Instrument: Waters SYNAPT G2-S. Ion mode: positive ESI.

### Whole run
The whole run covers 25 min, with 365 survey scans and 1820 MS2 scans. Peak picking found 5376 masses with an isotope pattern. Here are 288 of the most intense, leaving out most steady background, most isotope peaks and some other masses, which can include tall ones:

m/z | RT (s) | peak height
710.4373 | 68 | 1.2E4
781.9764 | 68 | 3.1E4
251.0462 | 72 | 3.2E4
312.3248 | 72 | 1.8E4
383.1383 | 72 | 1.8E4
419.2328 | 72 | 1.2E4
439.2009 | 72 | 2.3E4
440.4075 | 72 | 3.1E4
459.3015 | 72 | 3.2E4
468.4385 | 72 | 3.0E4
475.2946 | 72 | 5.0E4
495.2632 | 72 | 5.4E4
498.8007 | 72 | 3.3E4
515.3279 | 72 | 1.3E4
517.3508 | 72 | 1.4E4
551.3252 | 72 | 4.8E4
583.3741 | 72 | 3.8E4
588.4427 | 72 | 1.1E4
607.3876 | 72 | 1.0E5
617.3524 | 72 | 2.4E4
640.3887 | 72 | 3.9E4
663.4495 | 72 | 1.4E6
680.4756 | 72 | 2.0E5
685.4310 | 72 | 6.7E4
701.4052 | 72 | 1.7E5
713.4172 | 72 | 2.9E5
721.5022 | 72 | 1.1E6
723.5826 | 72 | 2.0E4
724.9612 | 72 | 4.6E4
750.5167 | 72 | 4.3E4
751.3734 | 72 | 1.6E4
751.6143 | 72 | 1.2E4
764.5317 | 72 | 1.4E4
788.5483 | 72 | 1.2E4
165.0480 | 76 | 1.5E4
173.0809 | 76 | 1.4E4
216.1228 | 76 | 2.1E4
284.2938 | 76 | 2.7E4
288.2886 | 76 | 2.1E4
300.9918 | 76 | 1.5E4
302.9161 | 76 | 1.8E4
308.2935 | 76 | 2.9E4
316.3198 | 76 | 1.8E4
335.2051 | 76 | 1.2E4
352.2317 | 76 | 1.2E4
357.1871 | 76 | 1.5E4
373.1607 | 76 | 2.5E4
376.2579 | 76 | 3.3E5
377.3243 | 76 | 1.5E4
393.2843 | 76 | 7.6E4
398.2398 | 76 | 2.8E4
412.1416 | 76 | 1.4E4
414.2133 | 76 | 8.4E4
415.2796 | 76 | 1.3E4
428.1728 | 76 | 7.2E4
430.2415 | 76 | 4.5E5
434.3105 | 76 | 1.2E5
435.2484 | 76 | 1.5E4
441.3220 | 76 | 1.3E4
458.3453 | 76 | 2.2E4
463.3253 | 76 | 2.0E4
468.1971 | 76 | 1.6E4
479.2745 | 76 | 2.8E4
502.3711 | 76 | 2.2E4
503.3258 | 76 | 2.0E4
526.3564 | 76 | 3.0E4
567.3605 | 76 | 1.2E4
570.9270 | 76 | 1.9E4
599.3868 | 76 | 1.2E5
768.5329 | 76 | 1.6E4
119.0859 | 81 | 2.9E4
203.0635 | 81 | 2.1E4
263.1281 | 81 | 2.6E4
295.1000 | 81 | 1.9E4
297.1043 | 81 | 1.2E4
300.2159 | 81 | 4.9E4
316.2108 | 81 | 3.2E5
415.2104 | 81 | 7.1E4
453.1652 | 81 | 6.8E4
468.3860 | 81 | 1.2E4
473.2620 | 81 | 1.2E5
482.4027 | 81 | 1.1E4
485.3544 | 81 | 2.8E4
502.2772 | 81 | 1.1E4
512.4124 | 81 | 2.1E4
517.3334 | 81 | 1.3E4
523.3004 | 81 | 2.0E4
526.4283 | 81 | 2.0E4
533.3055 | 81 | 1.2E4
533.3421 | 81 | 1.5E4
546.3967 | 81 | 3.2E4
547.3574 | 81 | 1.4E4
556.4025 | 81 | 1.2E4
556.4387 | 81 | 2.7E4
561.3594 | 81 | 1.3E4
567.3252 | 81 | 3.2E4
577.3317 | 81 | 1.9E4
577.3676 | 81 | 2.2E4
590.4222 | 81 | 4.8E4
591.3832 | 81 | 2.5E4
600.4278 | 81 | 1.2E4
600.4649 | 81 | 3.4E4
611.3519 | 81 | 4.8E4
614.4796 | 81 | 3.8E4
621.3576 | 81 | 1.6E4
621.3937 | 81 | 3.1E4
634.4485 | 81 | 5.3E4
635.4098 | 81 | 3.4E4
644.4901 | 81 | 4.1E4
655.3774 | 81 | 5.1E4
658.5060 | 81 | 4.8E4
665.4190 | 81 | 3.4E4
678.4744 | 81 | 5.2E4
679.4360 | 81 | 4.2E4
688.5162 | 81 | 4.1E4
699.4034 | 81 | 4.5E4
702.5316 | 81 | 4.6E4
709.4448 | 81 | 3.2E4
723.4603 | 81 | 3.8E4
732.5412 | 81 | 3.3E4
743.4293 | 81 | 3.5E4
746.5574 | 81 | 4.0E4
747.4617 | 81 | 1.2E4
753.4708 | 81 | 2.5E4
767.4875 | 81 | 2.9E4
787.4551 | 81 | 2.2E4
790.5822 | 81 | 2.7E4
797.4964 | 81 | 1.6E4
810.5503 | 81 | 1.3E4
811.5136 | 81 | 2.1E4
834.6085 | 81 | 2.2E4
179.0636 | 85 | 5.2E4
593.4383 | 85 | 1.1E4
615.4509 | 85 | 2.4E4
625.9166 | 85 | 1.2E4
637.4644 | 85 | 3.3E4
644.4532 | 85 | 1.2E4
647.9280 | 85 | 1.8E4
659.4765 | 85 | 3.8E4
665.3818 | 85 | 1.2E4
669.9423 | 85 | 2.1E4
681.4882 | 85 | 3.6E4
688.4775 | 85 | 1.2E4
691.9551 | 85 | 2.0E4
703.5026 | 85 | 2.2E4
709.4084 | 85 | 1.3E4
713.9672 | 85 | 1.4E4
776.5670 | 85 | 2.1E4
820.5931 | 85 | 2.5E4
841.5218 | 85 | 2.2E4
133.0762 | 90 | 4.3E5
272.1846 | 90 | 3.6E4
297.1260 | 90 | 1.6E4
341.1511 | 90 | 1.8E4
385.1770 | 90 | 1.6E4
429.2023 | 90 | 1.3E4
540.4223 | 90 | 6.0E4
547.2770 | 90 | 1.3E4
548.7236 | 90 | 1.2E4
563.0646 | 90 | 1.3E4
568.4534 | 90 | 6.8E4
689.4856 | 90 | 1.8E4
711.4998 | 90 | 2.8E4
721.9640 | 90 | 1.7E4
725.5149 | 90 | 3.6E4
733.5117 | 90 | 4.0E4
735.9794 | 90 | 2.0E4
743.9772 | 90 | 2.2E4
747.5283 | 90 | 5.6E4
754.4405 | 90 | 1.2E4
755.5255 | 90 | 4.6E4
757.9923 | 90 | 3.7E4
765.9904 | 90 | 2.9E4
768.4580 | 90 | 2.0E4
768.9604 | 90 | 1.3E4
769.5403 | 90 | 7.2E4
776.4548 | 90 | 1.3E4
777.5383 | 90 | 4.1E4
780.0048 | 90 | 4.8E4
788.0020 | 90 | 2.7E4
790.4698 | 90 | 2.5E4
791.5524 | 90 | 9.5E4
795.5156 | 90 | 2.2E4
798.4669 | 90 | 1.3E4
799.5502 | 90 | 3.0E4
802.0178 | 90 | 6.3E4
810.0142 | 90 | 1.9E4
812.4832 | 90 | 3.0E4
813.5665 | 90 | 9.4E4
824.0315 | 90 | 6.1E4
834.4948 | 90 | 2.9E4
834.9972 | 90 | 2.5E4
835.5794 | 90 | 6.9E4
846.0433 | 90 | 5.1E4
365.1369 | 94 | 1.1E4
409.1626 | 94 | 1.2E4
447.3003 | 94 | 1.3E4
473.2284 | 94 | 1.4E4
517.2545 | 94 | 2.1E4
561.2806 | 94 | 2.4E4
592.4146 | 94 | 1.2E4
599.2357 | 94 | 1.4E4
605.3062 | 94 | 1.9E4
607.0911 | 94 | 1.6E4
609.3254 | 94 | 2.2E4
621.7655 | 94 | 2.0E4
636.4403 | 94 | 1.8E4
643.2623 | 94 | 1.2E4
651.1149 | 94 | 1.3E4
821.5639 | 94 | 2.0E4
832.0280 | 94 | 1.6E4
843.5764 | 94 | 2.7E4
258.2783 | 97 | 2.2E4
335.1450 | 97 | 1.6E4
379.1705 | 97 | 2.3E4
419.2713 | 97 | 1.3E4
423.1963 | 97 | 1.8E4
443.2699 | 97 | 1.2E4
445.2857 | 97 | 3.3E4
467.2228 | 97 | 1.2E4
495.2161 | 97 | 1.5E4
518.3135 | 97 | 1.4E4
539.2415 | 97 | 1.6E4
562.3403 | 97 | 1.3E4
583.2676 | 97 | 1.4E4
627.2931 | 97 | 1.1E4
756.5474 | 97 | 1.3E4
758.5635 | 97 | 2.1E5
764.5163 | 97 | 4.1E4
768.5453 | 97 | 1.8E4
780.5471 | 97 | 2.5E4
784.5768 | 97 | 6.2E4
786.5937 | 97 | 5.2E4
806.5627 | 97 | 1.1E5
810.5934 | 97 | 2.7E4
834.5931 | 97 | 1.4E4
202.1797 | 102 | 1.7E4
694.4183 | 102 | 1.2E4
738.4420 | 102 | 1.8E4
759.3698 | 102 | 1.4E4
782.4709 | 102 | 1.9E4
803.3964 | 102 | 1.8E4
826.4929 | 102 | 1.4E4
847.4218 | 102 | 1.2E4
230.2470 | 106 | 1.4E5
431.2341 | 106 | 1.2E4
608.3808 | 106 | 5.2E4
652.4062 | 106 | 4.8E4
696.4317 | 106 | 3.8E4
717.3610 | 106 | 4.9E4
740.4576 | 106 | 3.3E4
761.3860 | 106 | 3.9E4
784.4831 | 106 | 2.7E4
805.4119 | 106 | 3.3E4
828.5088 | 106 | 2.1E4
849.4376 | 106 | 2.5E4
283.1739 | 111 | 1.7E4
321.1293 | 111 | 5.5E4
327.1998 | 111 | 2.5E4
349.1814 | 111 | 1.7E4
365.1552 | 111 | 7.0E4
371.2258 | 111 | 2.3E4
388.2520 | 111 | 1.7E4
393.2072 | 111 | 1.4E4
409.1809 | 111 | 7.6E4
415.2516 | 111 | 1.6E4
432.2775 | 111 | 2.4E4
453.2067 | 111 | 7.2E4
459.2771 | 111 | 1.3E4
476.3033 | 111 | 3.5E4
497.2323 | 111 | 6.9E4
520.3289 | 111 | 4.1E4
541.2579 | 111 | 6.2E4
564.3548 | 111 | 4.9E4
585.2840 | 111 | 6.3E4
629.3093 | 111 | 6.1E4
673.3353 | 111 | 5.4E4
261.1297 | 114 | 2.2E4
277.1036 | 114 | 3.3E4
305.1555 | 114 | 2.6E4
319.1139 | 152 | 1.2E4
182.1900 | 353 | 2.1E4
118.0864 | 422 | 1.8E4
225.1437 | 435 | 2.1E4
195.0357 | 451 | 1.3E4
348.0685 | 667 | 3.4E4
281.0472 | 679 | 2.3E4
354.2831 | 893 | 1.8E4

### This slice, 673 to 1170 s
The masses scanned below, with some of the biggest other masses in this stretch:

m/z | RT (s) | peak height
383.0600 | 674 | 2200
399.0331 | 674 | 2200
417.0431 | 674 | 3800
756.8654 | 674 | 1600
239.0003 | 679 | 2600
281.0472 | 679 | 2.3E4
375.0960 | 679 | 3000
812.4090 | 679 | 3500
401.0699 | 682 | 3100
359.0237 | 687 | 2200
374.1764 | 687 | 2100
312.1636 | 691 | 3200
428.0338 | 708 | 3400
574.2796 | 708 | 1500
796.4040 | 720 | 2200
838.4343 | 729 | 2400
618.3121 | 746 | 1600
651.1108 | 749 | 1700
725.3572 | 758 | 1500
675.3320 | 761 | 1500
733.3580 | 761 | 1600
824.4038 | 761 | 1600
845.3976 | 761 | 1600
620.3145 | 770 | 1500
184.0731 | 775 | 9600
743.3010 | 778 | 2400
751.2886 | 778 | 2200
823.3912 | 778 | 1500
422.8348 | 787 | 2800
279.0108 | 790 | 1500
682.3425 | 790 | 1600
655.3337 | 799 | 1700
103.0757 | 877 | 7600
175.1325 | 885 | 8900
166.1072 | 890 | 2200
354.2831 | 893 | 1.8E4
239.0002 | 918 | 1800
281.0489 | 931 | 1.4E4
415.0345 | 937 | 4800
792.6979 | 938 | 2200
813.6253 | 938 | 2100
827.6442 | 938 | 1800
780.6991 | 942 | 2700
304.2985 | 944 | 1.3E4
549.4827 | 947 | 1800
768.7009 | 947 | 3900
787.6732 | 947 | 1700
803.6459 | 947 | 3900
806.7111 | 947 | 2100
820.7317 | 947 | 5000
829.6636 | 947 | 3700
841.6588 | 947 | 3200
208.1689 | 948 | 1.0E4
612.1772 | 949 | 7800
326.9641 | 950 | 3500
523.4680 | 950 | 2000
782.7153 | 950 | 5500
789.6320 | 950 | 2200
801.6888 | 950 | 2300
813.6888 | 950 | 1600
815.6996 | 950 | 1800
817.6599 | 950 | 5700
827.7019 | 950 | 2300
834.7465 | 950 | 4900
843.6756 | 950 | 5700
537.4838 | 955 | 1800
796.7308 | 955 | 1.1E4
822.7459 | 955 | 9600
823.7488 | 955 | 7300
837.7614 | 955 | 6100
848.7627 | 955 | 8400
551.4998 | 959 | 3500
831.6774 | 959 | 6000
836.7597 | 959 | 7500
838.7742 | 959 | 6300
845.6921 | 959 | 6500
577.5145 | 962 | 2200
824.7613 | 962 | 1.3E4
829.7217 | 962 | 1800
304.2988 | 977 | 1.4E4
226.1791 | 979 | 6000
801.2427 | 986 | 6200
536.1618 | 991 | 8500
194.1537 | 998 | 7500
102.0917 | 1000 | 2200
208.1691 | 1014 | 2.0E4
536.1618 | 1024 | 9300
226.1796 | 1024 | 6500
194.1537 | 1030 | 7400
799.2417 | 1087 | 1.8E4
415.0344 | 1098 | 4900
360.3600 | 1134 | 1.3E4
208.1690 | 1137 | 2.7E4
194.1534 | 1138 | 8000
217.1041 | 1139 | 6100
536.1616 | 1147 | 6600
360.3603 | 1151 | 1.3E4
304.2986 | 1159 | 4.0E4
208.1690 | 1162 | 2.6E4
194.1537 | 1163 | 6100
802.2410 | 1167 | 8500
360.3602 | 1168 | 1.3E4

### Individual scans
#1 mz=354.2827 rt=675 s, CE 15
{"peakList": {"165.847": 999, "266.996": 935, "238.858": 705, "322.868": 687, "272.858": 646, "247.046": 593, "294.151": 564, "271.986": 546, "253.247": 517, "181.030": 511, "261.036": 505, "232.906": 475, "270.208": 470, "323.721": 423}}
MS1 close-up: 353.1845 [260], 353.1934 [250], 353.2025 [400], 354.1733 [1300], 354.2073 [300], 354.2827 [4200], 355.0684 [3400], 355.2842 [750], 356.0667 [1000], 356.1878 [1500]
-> Unassigned. The spectrum may be mixed.

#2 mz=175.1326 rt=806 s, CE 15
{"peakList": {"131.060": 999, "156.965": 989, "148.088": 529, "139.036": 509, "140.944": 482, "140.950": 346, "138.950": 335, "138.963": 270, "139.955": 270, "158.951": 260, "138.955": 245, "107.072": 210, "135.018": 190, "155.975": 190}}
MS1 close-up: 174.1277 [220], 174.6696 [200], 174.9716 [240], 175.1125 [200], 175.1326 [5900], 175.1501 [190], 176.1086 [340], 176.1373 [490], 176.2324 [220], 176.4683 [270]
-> No confident match or formula. The spectrum may be mixed.

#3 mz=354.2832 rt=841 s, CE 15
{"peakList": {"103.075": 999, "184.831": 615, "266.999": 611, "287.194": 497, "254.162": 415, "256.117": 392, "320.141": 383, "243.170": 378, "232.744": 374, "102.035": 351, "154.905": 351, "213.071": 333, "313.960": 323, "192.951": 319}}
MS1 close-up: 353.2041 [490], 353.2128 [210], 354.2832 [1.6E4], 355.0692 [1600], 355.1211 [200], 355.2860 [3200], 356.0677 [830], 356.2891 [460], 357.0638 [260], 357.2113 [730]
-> Small ions: 102.035 C7H4N+.

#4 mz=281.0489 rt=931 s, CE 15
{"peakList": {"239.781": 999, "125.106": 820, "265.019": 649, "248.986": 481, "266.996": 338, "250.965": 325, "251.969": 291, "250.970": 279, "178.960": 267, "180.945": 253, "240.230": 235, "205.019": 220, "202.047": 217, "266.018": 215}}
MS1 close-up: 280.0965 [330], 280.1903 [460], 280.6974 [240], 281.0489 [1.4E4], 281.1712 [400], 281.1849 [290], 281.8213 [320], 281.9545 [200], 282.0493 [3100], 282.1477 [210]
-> Not annotated.

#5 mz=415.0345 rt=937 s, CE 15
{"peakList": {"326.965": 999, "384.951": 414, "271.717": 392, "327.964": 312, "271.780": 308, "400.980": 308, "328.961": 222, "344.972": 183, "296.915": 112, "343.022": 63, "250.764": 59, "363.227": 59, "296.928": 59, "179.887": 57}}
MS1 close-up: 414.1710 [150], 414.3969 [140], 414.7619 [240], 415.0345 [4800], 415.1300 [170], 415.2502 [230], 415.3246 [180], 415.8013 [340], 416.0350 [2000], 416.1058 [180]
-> Likely inorganic or metal-containing ion. A better scan would help confirm this.

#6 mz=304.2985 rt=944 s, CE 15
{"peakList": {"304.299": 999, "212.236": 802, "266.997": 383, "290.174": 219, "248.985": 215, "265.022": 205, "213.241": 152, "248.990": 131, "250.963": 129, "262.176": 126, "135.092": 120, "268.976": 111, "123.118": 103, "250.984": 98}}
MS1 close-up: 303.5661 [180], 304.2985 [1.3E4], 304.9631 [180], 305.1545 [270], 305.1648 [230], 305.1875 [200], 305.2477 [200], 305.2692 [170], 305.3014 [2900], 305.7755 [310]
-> Fragments: 212.236 C14H30N+, 123.118 C9H15+. Tentatively Benzododecinium, CCCCCCCCCCCC[N+](C)(C)Cc1ccccc1 or a related isomer (C21H38N, [M]+).

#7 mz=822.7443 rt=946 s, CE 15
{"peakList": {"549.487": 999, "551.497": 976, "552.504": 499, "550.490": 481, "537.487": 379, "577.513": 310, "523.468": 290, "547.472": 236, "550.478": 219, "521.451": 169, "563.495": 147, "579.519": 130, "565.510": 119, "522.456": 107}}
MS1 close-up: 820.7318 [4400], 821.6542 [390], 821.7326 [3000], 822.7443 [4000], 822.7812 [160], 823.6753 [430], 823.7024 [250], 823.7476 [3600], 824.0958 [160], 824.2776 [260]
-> Ion formula probably C51H98NO6+. Class: Glycerolipids. What was isolated is the M+2 isotope of that ion.

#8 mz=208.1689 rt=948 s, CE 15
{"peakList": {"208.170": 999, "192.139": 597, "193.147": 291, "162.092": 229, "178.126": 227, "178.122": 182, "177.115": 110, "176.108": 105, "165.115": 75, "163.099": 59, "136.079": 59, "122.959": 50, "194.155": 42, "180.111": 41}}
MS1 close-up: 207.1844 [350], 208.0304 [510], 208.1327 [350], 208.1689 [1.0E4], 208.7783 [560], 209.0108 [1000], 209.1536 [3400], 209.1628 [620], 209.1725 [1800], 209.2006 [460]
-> Assigned ions: 194.155 C12H20NO+, 192.139 C12H18NO+, 178.122 C11H16NO+. Ion formula probably C13H22NO+.
Candidates for C13H21NO [M+H]+, with the chance of each: 0.14 CC(C)(C)c1ccc(O)c(C(C)(C)C)n1 (in silico); 0.86 none of these

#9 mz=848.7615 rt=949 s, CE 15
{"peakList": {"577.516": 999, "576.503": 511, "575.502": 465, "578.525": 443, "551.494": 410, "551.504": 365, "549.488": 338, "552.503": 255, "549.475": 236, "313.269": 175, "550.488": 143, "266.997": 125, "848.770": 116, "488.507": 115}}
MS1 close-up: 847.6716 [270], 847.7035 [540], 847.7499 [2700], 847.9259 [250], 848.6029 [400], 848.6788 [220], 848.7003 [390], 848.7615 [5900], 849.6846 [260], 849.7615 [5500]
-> Assigned product ions: 577.516 C37H69O4+, 576.503 C36H66NO4+, 575.502 C37H67O4+, 552.503 C34H66NO4+, 551.504 C35H67O4+, 549.488 C35H65O4+. Ion formula probably C53H102NO6+. Class: Glycerolipids.

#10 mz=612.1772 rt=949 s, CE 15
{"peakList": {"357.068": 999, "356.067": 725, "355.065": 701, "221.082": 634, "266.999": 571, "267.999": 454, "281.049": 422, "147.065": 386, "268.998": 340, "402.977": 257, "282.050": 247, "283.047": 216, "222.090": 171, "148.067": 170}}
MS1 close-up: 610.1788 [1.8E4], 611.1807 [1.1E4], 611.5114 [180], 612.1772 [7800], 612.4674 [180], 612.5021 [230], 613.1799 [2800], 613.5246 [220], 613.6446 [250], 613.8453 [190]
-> Likely siloxane background ion. A better scan would help confirm this.

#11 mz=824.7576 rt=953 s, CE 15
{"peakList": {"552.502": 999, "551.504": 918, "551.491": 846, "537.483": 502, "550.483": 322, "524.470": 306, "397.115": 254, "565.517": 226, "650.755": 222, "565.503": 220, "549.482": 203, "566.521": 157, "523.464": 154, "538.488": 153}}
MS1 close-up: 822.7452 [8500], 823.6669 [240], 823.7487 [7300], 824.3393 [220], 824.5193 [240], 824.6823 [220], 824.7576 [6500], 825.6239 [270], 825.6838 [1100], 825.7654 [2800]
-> Ion formula probably C51H100NO6+. What was isolated is the M+2 isotope of that ion.

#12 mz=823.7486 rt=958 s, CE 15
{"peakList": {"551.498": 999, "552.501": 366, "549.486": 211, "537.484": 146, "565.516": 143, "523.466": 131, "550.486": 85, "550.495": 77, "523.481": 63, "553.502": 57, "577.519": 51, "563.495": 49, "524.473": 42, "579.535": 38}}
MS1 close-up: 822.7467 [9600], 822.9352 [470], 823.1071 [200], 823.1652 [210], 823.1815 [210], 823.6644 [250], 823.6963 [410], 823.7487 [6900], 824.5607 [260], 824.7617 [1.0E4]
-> Ion formula probably C51H100NO6+. What was isolated is the M+1 isotope of that ion.

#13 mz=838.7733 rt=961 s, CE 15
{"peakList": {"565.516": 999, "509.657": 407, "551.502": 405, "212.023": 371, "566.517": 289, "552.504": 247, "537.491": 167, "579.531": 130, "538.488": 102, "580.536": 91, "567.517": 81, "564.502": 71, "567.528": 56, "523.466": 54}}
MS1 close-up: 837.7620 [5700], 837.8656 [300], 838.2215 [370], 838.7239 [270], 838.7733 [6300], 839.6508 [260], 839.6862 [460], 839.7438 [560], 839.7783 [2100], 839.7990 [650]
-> Ion formula probably C52H102NO6+. What was isolated is the M+2 isotope of that ion.

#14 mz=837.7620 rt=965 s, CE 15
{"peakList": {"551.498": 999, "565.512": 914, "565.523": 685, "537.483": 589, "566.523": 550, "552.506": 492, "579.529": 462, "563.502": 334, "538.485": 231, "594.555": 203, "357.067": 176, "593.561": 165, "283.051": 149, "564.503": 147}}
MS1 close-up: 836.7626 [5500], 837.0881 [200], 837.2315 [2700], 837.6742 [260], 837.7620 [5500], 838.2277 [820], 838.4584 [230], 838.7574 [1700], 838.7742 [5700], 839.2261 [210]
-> Ion formula probably C51H101N2O6+. Another ion of the same compound would help confirm this. The spectrum may be mixed.

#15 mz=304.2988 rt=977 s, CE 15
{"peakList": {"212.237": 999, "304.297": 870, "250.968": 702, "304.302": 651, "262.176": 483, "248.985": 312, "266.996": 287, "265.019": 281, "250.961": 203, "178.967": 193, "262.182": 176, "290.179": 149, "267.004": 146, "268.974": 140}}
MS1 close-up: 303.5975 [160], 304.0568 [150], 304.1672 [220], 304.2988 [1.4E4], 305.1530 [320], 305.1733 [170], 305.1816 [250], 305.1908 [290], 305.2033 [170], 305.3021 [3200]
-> Tentatively Benzododecinium, CCCCCCCCCCCC[N+](C)(C)Cc1ccccc1 or a related isomer (C21H38N, [M]+). Some main peaks are unassigned, so the spectrum may be mixed.

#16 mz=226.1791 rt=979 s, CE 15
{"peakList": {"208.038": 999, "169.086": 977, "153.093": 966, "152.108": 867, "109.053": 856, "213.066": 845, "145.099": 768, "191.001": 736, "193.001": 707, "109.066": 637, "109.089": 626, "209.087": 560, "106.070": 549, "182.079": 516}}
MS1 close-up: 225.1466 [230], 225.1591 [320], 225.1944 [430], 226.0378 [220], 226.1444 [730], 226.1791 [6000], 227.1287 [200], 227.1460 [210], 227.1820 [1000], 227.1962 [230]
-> Ion formula probably C13H24NO2+. A better scan would help confirm this. Some main peaks are unassigned, so the spectrum may be mixed.

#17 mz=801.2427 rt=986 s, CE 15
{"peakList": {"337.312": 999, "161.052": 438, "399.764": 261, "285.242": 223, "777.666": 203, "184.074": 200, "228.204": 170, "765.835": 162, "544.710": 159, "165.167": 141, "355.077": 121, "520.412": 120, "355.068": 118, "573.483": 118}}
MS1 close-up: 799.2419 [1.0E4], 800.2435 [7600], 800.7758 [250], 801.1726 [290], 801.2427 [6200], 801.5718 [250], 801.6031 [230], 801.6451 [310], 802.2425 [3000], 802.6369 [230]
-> Assigned product ions: 355.068 C15H15O10+, 285.242 C17H33O3+. Ion formula probably C35H45O21+.

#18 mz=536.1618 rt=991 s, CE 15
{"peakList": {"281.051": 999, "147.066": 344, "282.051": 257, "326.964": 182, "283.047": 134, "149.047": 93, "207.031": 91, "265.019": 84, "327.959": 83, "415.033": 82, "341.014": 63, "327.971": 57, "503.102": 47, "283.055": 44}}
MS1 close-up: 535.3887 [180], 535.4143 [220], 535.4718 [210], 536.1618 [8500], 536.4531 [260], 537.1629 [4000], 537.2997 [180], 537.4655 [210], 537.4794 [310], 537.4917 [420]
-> Likely siloxane background ion.

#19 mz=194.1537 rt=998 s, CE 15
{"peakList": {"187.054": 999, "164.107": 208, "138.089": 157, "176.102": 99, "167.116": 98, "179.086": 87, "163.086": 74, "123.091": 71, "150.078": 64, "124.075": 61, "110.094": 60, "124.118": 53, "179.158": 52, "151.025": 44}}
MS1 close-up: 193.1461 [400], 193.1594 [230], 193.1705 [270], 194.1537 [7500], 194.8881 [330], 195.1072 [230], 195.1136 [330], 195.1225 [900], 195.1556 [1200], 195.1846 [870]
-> The ion is C12H20NO+. A better scan would help confirm this. Some main peaks are unassigned, so the spectrum may be mixed.

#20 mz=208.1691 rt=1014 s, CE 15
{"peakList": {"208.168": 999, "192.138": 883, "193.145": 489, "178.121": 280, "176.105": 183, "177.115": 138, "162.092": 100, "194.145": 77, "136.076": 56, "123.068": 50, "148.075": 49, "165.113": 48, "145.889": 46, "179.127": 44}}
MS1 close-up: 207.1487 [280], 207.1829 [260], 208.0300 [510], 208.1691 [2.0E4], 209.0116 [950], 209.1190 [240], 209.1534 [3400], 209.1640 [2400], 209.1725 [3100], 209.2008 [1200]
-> Ion formula probably C13H22NO+. Another ion of the same compound would help confirm this.

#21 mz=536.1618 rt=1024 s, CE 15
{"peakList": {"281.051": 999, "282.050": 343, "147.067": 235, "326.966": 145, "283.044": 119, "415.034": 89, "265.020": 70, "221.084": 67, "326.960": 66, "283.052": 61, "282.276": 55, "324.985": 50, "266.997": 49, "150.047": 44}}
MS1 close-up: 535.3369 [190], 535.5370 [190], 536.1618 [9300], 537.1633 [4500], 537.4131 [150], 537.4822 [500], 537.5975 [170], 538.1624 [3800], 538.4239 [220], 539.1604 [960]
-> Likely siloxane background ion.

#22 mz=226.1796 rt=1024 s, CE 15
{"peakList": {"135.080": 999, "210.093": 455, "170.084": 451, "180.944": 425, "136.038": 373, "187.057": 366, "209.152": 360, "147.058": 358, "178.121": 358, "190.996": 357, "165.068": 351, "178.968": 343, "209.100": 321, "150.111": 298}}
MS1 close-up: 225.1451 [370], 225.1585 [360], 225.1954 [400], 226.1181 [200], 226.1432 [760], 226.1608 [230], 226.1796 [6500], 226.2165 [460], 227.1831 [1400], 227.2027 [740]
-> Ion formula probably C13H24NO2+. Some main peaks are unassigned, so the spectrum may be mixed.

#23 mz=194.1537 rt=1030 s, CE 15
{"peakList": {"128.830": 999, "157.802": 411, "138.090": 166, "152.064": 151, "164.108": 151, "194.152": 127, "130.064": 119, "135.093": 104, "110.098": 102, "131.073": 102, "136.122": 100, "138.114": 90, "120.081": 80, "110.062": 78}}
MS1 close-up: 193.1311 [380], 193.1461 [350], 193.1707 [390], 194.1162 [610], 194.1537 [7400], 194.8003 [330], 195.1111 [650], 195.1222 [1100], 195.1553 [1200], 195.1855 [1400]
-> Ion formula probably C12H20NO+. A better scan would help confirm this. Some main peaks are unassigned, so the spectrum may be mixed.

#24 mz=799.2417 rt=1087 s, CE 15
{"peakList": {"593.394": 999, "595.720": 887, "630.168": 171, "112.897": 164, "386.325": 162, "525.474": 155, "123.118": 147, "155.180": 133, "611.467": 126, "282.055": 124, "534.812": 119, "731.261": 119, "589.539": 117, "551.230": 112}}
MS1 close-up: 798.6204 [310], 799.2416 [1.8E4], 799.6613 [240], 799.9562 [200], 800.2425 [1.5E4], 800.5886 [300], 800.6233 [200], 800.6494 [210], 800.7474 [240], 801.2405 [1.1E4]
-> Small ions: 155.180 C11H23+, 123.118 C9H15+.

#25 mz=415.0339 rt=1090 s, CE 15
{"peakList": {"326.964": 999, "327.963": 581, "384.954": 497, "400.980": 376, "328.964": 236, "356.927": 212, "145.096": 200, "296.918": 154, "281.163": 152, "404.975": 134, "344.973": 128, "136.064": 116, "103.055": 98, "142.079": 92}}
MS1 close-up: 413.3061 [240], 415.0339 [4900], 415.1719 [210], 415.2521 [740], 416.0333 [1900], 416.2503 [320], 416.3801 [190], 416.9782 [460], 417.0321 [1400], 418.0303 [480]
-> Small ions: 145.096 C6H13N2O2+, 103.055 C8H7+.

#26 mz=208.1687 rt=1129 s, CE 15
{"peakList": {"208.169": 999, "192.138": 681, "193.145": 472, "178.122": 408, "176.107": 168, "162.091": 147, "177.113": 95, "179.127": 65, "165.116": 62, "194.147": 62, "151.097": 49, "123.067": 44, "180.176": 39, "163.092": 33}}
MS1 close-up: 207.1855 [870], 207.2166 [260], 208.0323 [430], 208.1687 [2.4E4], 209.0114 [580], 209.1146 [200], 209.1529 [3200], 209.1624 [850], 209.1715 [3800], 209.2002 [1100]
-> Ion formula probably C13H22NO+. Another ion of the same compound would help confirm this.

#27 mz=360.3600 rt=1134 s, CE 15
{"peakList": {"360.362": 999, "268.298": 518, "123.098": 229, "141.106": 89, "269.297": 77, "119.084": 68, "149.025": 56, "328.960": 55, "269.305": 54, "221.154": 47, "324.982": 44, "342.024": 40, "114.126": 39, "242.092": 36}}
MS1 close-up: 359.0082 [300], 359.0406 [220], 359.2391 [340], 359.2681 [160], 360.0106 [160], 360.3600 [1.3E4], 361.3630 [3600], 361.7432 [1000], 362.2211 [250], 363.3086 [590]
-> The ion is C25H46N+. A better scan would help confirm this.

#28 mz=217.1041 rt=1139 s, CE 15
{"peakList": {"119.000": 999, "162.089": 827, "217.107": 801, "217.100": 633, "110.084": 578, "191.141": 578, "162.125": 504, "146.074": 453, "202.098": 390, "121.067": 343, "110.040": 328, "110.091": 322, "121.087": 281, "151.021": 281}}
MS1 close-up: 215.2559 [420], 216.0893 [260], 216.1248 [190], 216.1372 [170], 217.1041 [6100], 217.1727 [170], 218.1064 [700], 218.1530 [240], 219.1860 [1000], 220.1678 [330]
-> Small ions: 121.087 C5H13O3+.

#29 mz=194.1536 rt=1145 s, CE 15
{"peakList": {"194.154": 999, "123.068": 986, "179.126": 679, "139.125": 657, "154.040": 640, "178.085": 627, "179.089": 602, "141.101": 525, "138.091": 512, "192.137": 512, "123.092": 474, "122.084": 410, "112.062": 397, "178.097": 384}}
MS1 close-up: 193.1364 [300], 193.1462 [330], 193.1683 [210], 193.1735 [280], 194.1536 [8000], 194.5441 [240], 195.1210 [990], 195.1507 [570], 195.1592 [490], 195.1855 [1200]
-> Mass differences fit C4H8 to 138.091. Small ions: 123.092 C7H11N2+.

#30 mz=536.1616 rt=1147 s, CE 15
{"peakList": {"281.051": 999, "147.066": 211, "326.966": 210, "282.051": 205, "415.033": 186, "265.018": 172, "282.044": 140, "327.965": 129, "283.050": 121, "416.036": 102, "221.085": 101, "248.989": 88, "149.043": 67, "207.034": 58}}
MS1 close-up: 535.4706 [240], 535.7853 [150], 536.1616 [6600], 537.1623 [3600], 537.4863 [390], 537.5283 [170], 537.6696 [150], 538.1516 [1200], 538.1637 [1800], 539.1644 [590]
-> Likely siloxane background ion.

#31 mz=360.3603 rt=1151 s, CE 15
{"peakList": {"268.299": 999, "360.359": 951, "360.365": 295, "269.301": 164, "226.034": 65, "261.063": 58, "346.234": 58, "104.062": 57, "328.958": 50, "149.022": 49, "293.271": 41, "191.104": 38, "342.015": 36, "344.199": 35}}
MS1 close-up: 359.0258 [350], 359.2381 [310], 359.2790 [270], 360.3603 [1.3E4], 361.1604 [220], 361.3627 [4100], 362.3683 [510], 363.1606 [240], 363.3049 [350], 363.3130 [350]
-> Tentatively Cetalkonium, CCCCCCCCCCCCCCCC[N+](C)(C)Cc1ccccc1 or a related isomer (C25H46N, [M]+). Class: Benzene and substituted derivatives.

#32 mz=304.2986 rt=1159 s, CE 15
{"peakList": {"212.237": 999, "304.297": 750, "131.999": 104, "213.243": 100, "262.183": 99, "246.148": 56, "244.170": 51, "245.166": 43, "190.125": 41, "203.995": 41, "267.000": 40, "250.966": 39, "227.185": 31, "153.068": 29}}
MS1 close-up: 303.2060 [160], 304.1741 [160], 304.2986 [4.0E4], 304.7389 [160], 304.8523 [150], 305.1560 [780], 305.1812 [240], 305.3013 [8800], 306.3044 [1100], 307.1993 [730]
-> Formula candidates: C21H38N+, score 0.12.

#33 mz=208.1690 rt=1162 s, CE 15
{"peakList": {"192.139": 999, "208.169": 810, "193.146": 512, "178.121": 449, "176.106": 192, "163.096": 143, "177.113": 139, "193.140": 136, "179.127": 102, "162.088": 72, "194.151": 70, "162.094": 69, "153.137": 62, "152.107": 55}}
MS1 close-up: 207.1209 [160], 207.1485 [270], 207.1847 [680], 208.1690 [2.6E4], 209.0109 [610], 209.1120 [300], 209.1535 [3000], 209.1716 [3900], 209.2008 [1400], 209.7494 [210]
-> Ion formula probably C13H22NO+. Another ion of the same compound would help confirm this.

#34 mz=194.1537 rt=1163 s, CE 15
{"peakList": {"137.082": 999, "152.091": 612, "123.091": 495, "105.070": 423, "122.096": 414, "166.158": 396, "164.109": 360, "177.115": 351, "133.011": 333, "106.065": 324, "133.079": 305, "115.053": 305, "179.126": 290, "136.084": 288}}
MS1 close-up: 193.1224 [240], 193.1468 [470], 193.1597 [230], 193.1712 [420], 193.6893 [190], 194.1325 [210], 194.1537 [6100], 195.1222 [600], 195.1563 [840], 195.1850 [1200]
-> Fragment formulas: 166.158 C11H20N+, 122.096 C8H12N+, 106.065 C7H8N+, 105.070 C8H9+. Ion formula probably C12H20NO+. Some main peaks are unassigned, so the spectrum may be mixed.

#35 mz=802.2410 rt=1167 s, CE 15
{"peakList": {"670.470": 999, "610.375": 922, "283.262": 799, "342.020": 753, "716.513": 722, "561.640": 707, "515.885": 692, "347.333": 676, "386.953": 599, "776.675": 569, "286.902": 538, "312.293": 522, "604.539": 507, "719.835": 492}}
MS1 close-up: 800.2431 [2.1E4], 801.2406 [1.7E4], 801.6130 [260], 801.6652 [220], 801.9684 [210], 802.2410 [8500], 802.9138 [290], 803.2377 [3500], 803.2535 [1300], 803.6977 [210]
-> Not annotated.

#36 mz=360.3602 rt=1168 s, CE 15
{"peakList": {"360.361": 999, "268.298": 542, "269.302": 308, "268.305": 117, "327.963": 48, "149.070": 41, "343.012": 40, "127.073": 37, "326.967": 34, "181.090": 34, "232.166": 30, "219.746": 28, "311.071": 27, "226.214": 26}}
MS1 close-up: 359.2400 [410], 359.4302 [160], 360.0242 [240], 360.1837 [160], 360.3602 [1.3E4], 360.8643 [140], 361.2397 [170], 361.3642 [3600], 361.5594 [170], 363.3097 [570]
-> Ion formula probably C25H46N+.

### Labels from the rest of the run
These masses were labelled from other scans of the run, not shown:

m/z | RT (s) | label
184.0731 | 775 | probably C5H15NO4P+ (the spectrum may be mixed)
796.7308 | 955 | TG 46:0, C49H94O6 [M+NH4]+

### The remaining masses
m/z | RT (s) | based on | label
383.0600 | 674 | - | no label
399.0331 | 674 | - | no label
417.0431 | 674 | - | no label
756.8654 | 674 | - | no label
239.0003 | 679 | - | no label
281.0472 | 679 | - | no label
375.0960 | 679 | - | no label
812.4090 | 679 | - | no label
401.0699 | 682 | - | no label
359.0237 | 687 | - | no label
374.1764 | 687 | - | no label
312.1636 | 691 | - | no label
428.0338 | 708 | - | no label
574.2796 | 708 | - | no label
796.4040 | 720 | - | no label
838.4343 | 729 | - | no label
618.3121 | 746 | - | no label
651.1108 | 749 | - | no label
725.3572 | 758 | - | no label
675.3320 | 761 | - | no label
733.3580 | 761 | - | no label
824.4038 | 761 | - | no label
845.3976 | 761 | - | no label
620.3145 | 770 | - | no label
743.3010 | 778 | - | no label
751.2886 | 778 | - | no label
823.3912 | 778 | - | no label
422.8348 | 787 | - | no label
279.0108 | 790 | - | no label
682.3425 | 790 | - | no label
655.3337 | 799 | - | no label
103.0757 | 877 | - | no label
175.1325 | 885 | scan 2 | no label
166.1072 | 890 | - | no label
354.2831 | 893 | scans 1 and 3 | no label
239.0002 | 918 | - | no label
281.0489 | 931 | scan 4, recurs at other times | no label (perhaps background, or a peak's tail)
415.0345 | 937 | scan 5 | probably an inorganic or metal-containing ion
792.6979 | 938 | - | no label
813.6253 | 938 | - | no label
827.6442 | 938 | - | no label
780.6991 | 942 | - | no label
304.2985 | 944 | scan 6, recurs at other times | tentatively Benzododecinium or an isomer, C21H38N [M]+, usually a lab contaminant (perhaps background, or a peak's tail)
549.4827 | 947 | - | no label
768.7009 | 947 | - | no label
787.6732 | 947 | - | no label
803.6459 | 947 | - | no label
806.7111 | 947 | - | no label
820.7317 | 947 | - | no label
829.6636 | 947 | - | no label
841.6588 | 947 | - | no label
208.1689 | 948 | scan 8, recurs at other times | tentatively C13H22NO+ (perhaps background, or a peak's tail)
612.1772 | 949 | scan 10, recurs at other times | probably a siloxane background ion (perhaps background, or a peak's tail)
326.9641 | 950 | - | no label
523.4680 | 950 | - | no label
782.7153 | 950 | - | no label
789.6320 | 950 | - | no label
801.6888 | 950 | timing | probably [M+Na]+ of the molecule that gives 796.7308 (TG 46:0)
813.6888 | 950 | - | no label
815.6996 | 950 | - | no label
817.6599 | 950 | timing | probably [M+K]+ of the molecule that gives 796.7308 (TG 46:0)
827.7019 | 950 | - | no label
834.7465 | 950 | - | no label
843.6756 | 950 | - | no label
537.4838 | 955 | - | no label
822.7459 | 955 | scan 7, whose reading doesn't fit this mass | no label
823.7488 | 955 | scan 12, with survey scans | probably an isotope peak of 822.7459
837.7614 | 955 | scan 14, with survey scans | probably an isotope peak of 836.7597, and not the ion that its scan alone suggests
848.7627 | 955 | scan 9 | tentatively C53H102NO6+
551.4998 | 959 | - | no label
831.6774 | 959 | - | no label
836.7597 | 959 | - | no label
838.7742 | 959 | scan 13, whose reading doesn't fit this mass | no label
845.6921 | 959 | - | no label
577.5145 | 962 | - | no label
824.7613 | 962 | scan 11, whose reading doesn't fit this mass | no label
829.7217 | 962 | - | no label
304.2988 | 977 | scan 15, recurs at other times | tentatively Benzododecinium or an isomer, C21H38N [M]+ (the spectrum may be mixed), usually a lab contaminant (perhaps background, or a peak's tail)
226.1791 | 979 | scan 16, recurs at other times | tentatively C13H24NO2+ (the spectrum may be mixed) (perhaps background, or a peak's tail)
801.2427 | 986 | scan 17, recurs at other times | tentatively C35H45O21+ (perhaps background, or a peak's tail)
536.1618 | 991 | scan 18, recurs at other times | probably a siloxane background ion (perhaps background, or a peak's tail)
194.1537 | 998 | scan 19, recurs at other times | probably C12H20NO+ (the spectrum may be mixed) (perhaps background, or a peak's tail)
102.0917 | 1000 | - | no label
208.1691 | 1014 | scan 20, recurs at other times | tentatively C13H22NO+ (perhaps background, or a peak's tail)
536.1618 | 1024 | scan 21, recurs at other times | probably a siloxane background ion (perhaps background, or a peak's tail)
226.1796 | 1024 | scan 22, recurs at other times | tentatively C13H24NO2+ (the spectrum may be mixed) (perhaps background, or a peak's tail)
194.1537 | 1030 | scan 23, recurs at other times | tentatively C12H20NO+ (the spectrum may be mixed) (perhaps background, or a peak's tail)
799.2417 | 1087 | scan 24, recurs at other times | no label (perhaps background, or a peak's tail)
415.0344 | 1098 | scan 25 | no label
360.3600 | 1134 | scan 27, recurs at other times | probably C25H46N+ (perhaps background, or a peak's tail)
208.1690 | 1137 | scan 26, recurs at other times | tentatively C13H22NO+ (perhaps background, or a peak's tail)
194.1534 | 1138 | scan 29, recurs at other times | no label (perhaps background, or a peak's tail)
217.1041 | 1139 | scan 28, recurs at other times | no label (perhaps background, or a peak's tail)
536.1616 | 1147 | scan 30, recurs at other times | probably a siloxane background ion (perhaps background, or a peak's tail)
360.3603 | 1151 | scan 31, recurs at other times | tentatively Cetalkonium or an isomer, C25H46N [M]+, usually a lab contaminant (perhaps background, or a peak's tail)
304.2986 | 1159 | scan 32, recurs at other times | no label (perhaps background, or a peak's tail)
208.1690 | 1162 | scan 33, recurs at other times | tentatively C13H22NO+ (perhaps background, or a peak's tail)
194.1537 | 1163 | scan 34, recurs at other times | tentatively C12H20NO+ (the spectrum may be mixed) (perhaps background, or a peak's tail)
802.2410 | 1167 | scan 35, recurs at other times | no label (perhaps background, or a peak's tail)
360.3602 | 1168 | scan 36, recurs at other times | tentatively C25H46N+ (perhaps background, or a peak's tail)

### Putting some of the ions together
- At 955 s, 3 masses probably come from one molecule, TG 46:0 (C49H94O6): 796.7308 [M+NH4]+, 801.6888 [M+Na]+ and 817.6599 [M+K]+.